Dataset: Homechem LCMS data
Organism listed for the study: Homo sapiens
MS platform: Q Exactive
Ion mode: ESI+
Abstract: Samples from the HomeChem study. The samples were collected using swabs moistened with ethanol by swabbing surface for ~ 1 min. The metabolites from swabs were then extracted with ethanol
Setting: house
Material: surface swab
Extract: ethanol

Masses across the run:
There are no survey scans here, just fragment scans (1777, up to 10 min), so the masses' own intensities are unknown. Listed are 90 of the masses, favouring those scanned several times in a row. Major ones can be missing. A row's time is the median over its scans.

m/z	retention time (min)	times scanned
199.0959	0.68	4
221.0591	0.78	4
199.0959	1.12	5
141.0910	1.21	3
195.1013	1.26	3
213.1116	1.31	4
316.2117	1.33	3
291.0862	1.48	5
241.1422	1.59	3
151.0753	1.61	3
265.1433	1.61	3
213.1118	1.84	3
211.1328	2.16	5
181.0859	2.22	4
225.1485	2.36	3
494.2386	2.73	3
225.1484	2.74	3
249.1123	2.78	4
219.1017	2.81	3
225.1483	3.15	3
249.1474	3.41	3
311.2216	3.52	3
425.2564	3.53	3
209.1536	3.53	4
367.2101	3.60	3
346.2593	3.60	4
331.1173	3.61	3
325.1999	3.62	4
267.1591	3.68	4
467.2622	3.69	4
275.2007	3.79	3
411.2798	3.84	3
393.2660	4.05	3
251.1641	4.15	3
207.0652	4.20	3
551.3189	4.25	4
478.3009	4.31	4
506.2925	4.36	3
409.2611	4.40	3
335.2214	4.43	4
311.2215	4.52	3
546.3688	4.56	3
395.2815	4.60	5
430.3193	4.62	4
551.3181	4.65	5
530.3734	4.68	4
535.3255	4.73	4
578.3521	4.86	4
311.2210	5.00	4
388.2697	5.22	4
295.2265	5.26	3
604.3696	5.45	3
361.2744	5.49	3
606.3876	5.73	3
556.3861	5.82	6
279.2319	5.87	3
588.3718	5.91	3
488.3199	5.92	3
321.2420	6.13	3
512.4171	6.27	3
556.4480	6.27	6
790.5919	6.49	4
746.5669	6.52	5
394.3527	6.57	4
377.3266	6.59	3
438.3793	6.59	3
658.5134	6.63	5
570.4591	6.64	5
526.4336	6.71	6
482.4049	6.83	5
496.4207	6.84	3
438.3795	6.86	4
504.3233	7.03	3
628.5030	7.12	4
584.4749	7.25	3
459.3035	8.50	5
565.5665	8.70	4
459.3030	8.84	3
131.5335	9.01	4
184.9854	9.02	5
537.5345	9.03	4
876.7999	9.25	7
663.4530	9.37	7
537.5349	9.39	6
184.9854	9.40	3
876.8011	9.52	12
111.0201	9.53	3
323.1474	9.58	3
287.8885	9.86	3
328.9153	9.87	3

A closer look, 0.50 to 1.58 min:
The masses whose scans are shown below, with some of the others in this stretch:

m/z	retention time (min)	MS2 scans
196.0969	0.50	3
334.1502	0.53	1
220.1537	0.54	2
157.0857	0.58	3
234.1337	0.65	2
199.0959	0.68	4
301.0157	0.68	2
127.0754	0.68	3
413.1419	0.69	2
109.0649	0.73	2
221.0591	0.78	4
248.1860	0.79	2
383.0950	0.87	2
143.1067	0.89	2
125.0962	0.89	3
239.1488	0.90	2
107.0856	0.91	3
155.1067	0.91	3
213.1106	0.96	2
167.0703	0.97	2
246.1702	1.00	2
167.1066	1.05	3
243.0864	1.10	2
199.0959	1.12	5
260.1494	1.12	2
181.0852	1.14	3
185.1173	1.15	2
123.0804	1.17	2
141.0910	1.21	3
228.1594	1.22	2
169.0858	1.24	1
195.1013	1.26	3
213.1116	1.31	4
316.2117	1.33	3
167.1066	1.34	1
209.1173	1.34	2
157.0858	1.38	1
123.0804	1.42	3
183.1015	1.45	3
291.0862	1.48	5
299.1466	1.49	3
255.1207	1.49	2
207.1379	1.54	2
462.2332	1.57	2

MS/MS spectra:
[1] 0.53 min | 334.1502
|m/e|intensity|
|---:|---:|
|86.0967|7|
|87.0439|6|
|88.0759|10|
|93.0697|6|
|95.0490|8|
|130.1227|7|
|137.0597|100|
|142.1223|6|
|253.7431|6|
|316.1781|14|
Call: Tentatively vanilloloside, COc1cc(CO)ccc1OC1OC(CO)C(O)C(O)C1O or a related isomer (C14H20O8, [M+NH4]+).
Peaks: 87.0439 C4H7O2+; 93.0697 C7H9+; 95.0490 C6H7O+; 137.0597 C8H9O2+
Possible structures for C14H20O8 [M+NH4]+ (probability): vanilloloside, COc1cc(CO)ccc1OC1OC(CO)C(O)C(O)C1O, p=0.16; COc1ccc(CO)c(OC2OC(CO)C(O)C(O)C2O)c1, p=0.03; none of these, p=0.81

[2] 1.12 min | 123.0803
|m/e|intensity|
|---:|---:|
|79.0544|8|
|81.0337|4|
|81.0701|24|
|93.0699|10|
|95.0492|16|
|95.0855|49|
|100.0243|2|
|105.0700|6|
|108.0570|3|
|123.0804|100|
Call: Ion formula C8H11O+; adduct and structure open.
Peaks: 79.0544 C6H7+ loss of C2H4O; 81.0337 C5H5O+ loss of C3H6; 81.0701 C6H9+ loss of C2H2O; 93.0699 C7H9+ loss of CH2O; 95.0492 C6H7O+ loss of C2H4; 95.0855 C7H11+ loss of CO; 105.0700 C8H9+ loss of H2O

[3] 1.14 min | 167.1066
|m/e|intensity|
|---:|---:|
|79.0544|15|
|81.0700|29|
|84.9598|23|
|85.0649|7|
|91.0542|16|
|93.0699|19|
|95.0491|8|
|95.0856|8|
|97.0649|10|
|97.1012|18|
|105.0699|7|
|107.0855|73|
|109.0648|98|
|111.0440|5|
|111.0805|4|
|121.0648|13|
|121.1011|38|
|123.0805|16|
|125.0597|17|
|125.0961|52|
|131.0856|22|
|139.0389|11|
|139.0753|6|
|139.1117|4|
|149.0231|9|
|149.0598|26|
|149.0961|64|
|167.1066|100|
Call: Ion formula C10H15O2+; adduct and structure open.
Peaks: 79.0544 C6H7+ loss of C4H8O2; 81.0700 C6H9+ loss of C4H6O2; 85.0649 C5H9O+ loss of C5H6O; 91.0542 C7H7+ loss of C3H8O2; 93.0699 C7H9+ loss of C3H6O2; 95.0491 C6H7O+ loss of C4H8O; 95.0856 C7H11+ loss of C3H4O2; 97.0649 C6H9O+ loss of C4H6O; 97.1012 C7H13+ loss of C3H2O2; 105.0699 C8H9+ loss of C2H6O2; 107.0855 C8H11+ loss of C2H4O2; 109.0648 C7H9O+ loss of C3H6O; 111.0440 C6H7O2+ loss of C4H8; 111.0805 C7H11O+ loss of C3H4O; 121.0648 C8H9O+ loss of C2H6O; 125.0597 C7H9O2+ loss of C3H6; 131.0856 C10H11+ loss of 2 H2O; 139.0753 C8H11O2+ loss of C2H4; 139.1117 C9H15O+ loss of CO; 149.0961 C10H13O+ loss of H2O; 167.1066 precursor

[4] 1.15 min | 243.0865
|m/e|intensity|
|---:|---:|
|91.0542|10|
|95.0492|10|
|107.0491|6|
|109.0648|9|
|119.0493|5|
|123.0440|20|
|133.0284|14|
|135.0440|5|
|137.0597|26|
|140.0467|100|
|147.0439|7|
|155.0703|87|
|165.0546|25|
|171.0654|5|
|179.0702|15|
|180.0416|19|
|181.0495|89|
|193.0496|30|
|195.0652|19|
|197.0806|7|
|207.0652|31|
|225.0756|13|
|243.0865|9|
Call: C11H15O6+; most likely C11H14O6 as [M+H]+. No structure assigned. Class: Organooxygen compounds.
Peaks: 91.0542 C7H7+; 95.0492 C6H7O+; 107.0491 C7H7O+; 109.0648 C7H9O+; 119.0493 C8H7O+; 123.0440 C7H7O2+; 133.0284 C8H5O2+; 135.0440 C8H7O2+; 137.0597 C8H9O2+; 140.0467 C7H8O3+•; 147.0439 C9H7O2+; 155.0703 C8H11O3+ loss of C3H4O3; 165.0546 C9H9O3+ loss of C2H6O3; 171.0654 C8H11O4+ loss of C3H4O2; 179.0702 C10H11O3+ loss of CH2O2 + H2O; 180.0416 C9H8O4+•; 181.0495 C9H9O4+ loss of C2H6O2; 193.0496 C10H9O4+; 195.0652 C10H11O4+ loss of CH4O2; 197.0806 C10H13O4+ loss of CH2O2; 207.0652 C11H11O4+ loss of 2 H2O; 225.0756 C11H13O5+ loss of H2O; 243.0865 precursor
Possible structures for C11H14O6 [M+H]+ (probability): 2,3-dihydroxy-1-(4-hydroxy-3,5-dimethoxyphenyl)propan-1-one, COc1cc(C(=O)C(O)CO)cc(OC)c1O, p=0.48; methyl 2-hydroxy-2-(4-hydroxy-3,5-dimethoxyphenyl)acetate, COC(=O)C(O)c1cc(OC)c(O)c(OC)c1, p=0.04; none of these, p=0.48

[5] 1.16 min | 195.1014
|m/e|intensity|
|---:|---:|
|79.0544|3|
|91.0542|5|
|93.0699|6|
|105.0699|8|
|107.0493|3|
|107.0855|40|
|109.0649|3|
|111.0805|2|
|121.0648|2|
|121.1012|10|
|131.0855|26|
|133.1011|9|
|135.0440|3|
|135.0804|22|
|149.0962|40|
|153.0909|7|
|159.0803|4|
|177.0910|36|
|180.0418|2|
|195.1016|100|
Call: Ion formula C11H15O3+; adduct and structure open.
Peaks: 79.0544 C6H7+; 91.0542 C7H7+; 93.0699 C7H9+; 105.0699 C8H9+ loss of C3H6O3; 107.0493 C7H7O+ loss of C4H8O2; 107.0855 C8H11+ loss of C3H4O3; 109.0649 C7H9O+ loss of C4H6O2; 111.0805 C7H11O+ loss of C4H4O2; 121.0648 C8H9O+ loss of C3H6O2; 131.0855 C10H11+ loss of CH2O2 + H2O; 133.1011 C10H13+ loss of CH2O3; 135.0440 C8H7O2+ loss of C3H8O; 149.0962 C10H13O+ loss of CH2O2; 153.0909 C9H13O2+ loss of C2H2O; 159.0803 C11H11O+ loss of 2 H2O; 177.0910 C11H13O2+ loss of H2O; 195.1016 precursor

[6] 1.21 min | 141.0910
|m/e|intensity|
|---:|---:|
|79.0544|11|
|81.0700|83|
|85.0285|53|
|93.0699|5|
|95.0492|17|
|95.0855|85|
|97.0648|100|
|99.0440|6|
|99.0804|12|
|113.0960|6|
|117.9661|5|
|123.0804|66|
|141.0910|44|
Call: Ion formula C8H13O2+; adduct and structure open.
Peaks: 79.0544 C6H7+ loss of C2H6O2; 81.0700 C6H9+ loss of C2H4O2; 85.0285 C4H5O2+ loss of C4H8; 93.0699 C7H9+ loss of CH4O2; 95.0492 C6H7O+ loss of C2H6O; 95.0855 C7H11+ loss of CH2O2; 97.0648 C6H9O+ loss of C2H4O; 99.0440 C5H7O2+ loss of C3H6; 99.0804 C6H11O+ loss of C2H2O; 113.0960 C7H13O+ loss of CO; 141.0910 precursor

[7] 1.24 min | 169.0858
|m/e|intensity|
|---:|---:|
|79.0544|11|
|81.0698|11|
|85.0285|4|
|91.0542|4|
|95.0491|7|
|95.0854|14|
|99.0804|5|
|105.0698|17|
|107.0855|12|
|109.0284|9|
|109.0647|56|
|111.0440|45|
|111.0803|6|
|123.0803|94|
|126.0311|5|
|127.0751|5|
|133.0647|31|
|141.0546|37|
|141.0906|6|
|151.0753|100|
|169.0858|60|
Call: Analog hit: Terrein | CC=CC1=CC(=O)C(O)C1O | [M+H]+ | delta +14.0157 | +CH2. Ion C9H13O3+, neutral C9H12O3. The formula is firmer than the structure.
Peaks: 79.0544 C6H7+ loss of C3H6O3; 81.0698 C6H9+ loss of C3H4O3; 91.0542 C7H7+ loss of C2H6O3; 95.0491 C6H7O+ loss of C3H6O2; 95.0854 C7H11+ loss of C2H2O3; 105.0698 C8H9+ loss of CH2O2 + H2O; 107.0855 C8H11+ loss of CH2O3; 109.0647 C7H9O+ loss of C2H4O2; 111.0440 C6H7O2+ loss of C3H6O; 127.0751 C7H11O2+ loss of C2H2O; 133.0647 C9H9O+ loss of 2 H2O; 141.0906 C8H13O2+ loss of CO; 151.0753 C9H11O2+ loss of H2O; 169.0858 precursor

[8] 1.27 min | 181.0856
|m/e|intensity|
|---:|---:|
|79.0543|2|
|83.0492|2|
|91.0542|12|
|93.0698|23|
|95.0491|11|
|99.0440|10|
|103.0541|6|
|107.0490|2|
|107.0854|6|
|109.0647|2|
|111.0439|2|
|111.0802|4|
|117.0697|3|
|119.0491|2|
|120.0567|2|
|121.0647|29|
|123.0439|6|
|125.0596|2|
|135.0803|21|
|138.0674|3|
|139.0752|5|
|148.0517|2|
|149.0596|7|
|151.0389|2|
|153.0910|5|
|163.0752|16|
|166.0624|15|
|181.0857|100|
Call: Ion formula C10H13O3+; adduct and structure open.
Peaks: 79.0543 C6H7+; 83.0492 C5H7O+ loss of C5H6O2; 91.0542 C7H7+ loss of C3H6O3; 93.0698 C7H9+ loss of C3H4O3; 95.0491 C6H7O+ loss of C4H6O2; 99.0440 C5H7O2+ loss of C5H6O; 103.0541 C8H7+ loss of C2H6O3; 107.0490 C7H7O+ loss of C3H6O2; 107.0854 C8H11+ loss of C2H2O3; 109.0647 C7H9O+ loss of C3H4O2; 111.0439 C6H7O2+ loss of C4H6O; 111.0802 C7H11O+ loss of C3H2O2; 117.0697 C9H9+ loss of CH2O2 + H2O; 119.0491 C8H7O+ loss of C2H6O2; 121.0647 C8H9O+ loss of C2H4O2; 123.0439 C7H7O2+ loss of C3H6O; 125.0596 C7H9O2+ loss of C3H4O; 139.0752 C8H11O2+ loss of C2H2O; 149.0596 C9H9O2+ loss of CH4O; 151.0389 C8H7O3+ loss of C2H6; 153.0910 C9H13O2+ loss of CO; 163.0752 C10H11O2+ loss of H2O; 166.0624 C9H10O3+•; 181.0857 precursor

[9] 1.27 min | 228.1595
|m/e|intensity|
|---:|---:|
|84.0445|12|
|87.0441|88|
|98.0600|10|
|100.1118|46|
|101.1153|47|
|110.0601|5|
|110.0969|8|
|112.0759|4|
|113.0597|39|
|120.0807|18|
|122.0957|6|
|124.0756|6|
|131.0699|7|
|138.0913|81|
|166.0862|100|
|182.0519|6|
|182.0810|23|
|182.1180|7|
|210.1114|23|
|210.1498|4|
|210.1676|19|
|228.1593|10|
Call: Ion formula C12H22NO3+; adduct and structure open.
Peaks: 84.0445 C4H6NO+; 87.0441 C4H7O2+; 98.0600 C5H8NO+; 100.1118 C6H14N+; 110.0601 C6H8NO+; 110.0969 C7H12N+; 112.0759 C6H10NO+; 113.0597 C6H9O2+; 120.0807 C8H10N+; 122.0957 C8H12N+; 124.0756 C7H10NO+; 131.0699 C6H11O3+ loss of C6H11N; 138.0913 C8H12NO+ loss of C4H10O2; 166.0862 C9H12NO2+; 182.1180 C10H16NO2+ loss of C2H6O; 210.1498 C12H20NO2+ loss of H2O; 228.1593 precursor

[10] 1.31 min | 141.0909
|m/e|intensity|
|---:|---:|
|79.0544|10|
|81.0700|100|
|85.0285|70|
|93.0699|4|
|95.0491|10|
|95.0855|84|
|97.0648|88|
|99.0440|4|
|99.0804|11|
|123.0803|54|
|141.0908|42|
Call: Ion formula C8H13O2+; adduct and structure open.
Peaks: 79.0544 C6H7+ loss of C2H6O2; 81.0700 C6H9+ loss of C2H4O2; 85.0285 C4H5O2+ loss of C4H8; 93.0699 C7H9+ loss of CH4O2; 95.0491 C6H7O+ loss of C2H6O; 95.0855 C7H11+ loss of CH2O2; 97.0648 C6H9O+ loss of C2H4O; 99.0440 C5H7O2+ loss of C3H6; 99.0804 C6H11O+ loss of C2H2O; 141.0908 precursor

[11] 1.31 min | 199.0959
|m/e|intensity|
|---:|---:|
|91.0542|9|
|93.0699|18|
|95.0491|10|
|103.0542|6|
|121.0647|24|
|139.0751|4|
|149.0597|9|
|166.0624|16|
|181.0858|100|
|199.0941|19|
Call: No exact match. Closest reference: (3,5-dimethoxyphenyl)methan-1-ol, COc1cc(CO)cc(OC)c1 ([M+H]+ 169.0859), shifted by +30.0106 (+CH2O). So [M+H]+ of C10H14O4. The link is tentative.
Peaks: 91.0542 C7H7+; 93.0699 C7H9+; 95.0491 C6H7O+; 121.0647 C8H9O+ loss of C2H6O3; 139.0751 C8H11O2+ loss of C2H4O2; 166.0624 C9H10O3+•; 181.0858 C10H13O3+ loss of H2O; 199.0941 precursor

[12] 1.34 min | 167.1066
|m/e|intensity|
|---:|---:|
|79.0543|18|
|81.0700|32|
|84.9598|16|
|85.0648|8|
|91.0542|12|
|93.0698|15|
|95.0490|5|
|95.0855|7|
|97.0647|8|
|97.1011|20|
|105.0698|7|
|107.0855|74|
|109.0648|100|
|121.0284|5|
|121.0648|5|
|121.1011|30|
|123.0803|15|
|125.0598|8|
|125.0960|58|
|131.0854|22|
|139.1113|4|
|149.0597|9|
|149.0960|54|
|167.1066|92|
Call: Ion formula C10H15O2+; adduct and structure open.
Peaks: 79.0543 C6H7+ loss of C4H8O2; 81.0700 C6H9+ loss of C4H6O2; 85.0648 C5H9O+ loss of C5H6O; 91.0542 C7H7+ loss of C3H8O2; 93.0698 C7H9+ loss of C3H6O2; 95.0490 C6H7O+ loss of C4H8O; 95.0855 C7H11+ loss of C3H4O2; 97.0647 C6H9O+ loss of C4H6O; 97.1011 C7H13+ loss of C3H2O2; 105.0698 C8H9+ loss of C2H6O2; 107.0855 C8H11+ loss of C2H4O2; 109.0648 C7H9O+ loss of C3H6O; 121.0648 C8H9O+ loss of C2H6O; 125.0598 C7H9O2+ loss of C3H6; 131.0854 C10H11+ loss of 2 H2O; 139.1113 C9H15O+ loss of CO; 149.0960 C10H13O+ loss of H2O; 167.1066 precursor

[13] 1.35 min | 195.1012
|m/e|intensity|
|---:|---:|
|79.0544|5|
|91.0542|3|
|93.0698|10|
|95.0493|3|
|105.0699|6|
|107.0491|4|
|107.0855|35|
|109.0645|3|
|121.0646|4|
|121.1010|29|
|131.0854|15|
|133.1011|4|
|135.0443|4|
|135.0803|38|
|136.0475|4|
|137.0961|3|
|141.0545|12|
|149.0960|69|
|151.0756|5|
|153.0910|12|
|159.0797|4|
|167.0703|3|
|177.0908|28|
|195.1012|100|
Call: Ion formula C11H15O3+; adduct and structure open.
Peaks: 79.0544 C6H7+; 91.0542 C7H7+; 93.0698 C7H9+; 95.0493 C6H7O+; 105.0699 C8H9+ loss of C3H6O3; 107.0491 C7H7O+ loss of C4H8O2; 107.0855 C8H11+ loss of C3H4O3; 109.0645 C7H9O+ loss of C4H6O2; 121.0646 C8H9O+ loss of C3H6O2; 131.0854 C10H11+ loss of CH2O2 + H2O; 133.1011 C10H13+ loss of CH2O3; 135.0443 C8H7O2+ loss of C3H8O; 137.0961 C9H13O+ loss of C2H2O2; 141.0545 C7H9O3+ loss of C4H6; 149.0960 C10H13O+ loss of CH2O2; 151.0756 C9H11O2+ loss of C2H4O; 153.0910 C9H13O2+ loss of C2H2O; 159.0797 C11H11O+ loss of 2 H2O; 167.0703 C9H11O3+ loss of C2H4; 177.0908 C11H13O2+ loss of H2O; 195.1012 precursor

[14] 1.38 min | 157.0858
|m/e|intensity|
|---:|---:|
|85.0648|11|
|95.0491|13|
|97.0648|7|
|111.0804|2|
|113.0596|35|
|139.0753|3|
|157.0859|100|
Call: Ion formula C8H13O3+; adduct and structure open.
Peaks: 85.0648 C5H9O+ loss of C3H4O2; 95.0491 C6H7O+ loss of C2H6O2; 97.0648 C6H9O+ loss of C2H4O2; 111.0804 C7H11O+ loss of CH2O2; 113.0596 C6H9O2+ loss of C2H4O; 139.0753 C8H11O2+ loss of H2O; 157.0859 precursor

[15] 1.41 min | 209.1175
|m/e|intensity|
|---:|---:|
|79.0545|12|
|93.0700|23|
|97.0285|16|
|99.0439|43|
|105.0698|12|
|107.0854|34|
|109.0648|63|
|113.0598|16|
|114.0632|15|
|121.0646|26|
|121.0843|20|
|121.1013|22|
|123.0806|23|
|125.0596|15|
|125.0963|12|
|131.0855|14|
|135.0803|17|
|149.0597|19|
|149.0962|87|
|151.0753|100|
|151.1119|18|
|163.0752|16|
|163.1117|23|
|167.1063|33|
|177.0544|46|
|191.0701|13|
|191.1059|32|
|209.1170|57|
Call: Ion formula C12H17O3+; adduct and structure open.
Peaks: 79.0545 C6H7+; 93.0700 C7H9+; 97.0285 C5H5O2+; 99.0439 C5H7O2+; 105.0698 C8H9+; 107.0854 C8H11+; 109.0648 C7H9O+; 113.0598 C6H9O2+ loss of C6H8O; 121.0646 C8H9O+ loss of C4H8O2; 125.0596 C7H9O2+ loss of C5H8O; 131.0855 C10H11+ loss of C2H6O3; 149.0597 C9H9O2+ loss of C3H8O; 149.0962 C10H13O+ loss of C2H4O2; 151.0753 C9H11O2+ loss of C3H6O; 151.1119 C10H15O+ loss of C2H2O2; 163.0752 C10H11O2+ loss of C2H6O; 163.1117 C11H15O+ loss of CH2O2; 167.1063 C10H15O2+ loss of C2H2O; 191.1059 C12H15O2+ loss of H2O; 209.1170 precursor

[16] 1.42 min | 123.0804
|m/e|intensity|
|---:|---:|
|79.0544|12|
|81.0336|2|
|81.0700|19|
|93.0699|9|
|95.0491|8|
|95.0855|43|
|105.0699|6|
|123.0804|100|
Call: Ion formula C8H11O+; adduct and structure open.
Peaks: 79.0544 C6H7+ loss of C2H4O; 81.0336 C5H5O+ loss of C3H6; 81.0700 C6H9+ loss of C2H2O; 93.0699 C7H9+ loss of CH2O; 95.0491 C6H7O+ loss of C2H4; 95.0855 C7H11+ loss of CO; 105.0699 C8H9+ loss of H2O

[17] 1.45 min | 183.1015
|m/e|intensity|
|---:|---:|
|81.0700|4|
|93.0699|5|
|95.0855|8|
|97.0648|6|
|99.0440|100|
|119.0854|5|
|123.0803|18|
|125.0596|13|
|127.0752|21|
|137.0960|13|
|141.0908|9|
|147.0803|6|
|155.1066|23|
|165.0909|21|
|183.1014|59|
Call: Ion formula C10H15O3+; adduct and structure open.
Peaks: 81.0700 C6H9+; 93.0699 C7H9+ loss of C3H6O3; 95.0855 C7H11+ loss of C3H4O3; 97.0648 C6H9O+ loss of C4H6O2; 99.0440 C5H7O2+ loss of C5H8O; 119.0854 C9H11+ loss of CH2O2 + H2O; 125.0596 C7H9O2+ loss of C3H6O; 127.0752 C7H11O2+ loss of C3H4O; 137.0960 C9H13O+ loss of CH2O2; 141.0908 C8H13O2+ loss of C2H2O; 147.0803 C10H11O+ loss of 2 H2O; 155.1066 C9H15O2+ loss of CO; 165.0909 C10H13O2+ loss of H2O; 183.1014 precursor

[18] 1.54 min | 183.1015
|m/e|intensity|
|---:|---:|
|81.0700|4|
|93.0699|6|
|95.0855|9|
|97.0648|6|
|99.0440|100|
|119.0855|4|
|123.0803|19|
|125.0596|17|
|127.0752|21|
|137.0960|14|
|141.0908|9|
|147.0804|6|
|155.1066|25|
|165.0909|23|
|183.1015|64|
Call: Ion formula C10H15O3+; adduct and structure open.
Peaks: 81.0700 C6H9+; 93.0699 C7H9+ loss of C3H6O3; 95.0855 C7H11+ loss of C3H4O3; 97.0648 C6H9O+ loss of C4H6O2; 99.0440 C5H7O2+ loss of C5H8O; 119.0855 C9H11+ loss of CH2O2 + H2O; 125.0596 C7H9O2+ loss of C3H6O; 127.0752 C7H11O2+ loss of C3H4O; 137.0960 C9H13O+ loss of CH2O2; 141.0908 C8H13O2+ loss of C2H2O; 147.0804 C10H11O+ loss of 2 H2O; 155.1066 C9H15O2+ loss of CO; 165.0909 C10H13O2+ loss of H2O; 183.1015 precursor

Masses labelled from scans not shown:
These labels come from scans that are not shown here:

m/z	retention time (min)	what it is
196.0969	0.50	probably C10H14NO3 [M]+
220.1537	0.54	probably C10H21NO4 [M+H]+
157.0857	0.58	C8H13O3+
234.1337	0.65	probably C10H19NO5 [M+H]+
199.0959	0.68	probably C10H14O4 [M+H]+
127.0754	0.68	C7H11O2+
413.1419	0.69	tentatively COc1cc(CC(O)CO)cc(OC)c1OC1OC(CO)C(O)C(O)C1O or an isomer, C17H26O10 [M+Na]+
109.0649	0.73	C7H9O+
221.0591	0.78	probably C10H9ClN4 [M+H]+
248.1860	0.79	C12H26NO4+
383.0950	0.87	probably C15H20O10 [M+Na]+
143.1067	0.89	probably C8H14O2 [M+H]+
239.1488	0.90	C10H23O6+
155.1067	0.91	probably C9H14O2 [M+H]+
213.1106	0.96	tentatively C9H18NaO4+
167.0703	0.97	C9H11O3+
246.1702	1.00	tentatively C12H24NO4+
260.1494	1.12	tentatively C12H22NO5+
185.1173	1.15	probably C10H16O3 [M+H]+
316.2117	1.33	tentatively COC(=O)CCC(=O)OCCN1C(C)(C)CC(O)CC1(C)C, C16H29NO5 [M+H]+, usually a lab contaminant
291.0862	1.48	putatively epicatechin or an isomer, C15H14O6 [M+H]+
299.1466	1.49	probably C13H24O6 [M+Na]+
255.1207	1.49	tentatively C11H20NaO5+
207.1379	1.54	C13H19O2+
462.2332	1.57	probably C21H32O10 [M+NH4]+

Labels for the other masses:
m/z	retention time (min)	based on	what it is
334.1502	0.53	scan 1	tentatively vanilloloside or an isomer, C14H20O8 [M+NH4]+
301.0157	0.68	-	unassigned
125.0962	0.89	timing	probably [M+H-H2O]+ of the molecule that gives 143.1067 (C8H14O2)
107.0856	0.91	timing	probably [M+H-2H2O]+ of the molecule that gives 143.1067 (C8H14O2)
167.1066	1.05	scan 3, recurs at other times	C10H15O2+ (perhaps background, or a peak's tail)
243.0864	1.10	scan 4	probably C11H14O6 [M+H]+
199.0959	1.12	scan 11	probably C10H14O4 [M+H]+
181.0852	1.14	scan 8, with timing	probably [M+H-H2O]+ of the molecule that gives 199.0959 (C10H14O4)
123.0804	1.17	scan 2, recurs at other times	C8H11O+ (perhaps background, or a peak's tail)
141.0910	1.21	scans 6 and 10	C8H13O2+
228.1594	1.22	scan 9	C12H22NO3+
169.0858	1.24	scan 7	probably C9H12O3 [M+H]+
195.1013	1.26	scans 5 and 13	C11H15O3+
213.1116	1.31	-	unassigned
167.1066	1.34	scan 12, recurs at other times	C10H15O2+ (perhaps background, or a peak's tail)
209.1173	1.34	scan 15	C12H17O3+
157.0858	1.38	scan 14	C8H13O3+
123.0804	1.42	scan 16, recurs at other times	C8H11O+ (perhaps background, or a peak's tail)
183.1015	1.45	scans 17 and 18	C10H15O3+

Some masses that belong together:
- At 0.89 min, 3 masses probably come from one molecule, C8H14O2: 143.1067 [M+H]+, 125.0962 [M+H-H2O]+ and 107.0856 [M+H-2H2O]+.
- At 1.12 min, 2 masses probably come from one molecule, C10H14O4: 199.0959 [M+H]+ and 181.0852 [M+H-H2O]+.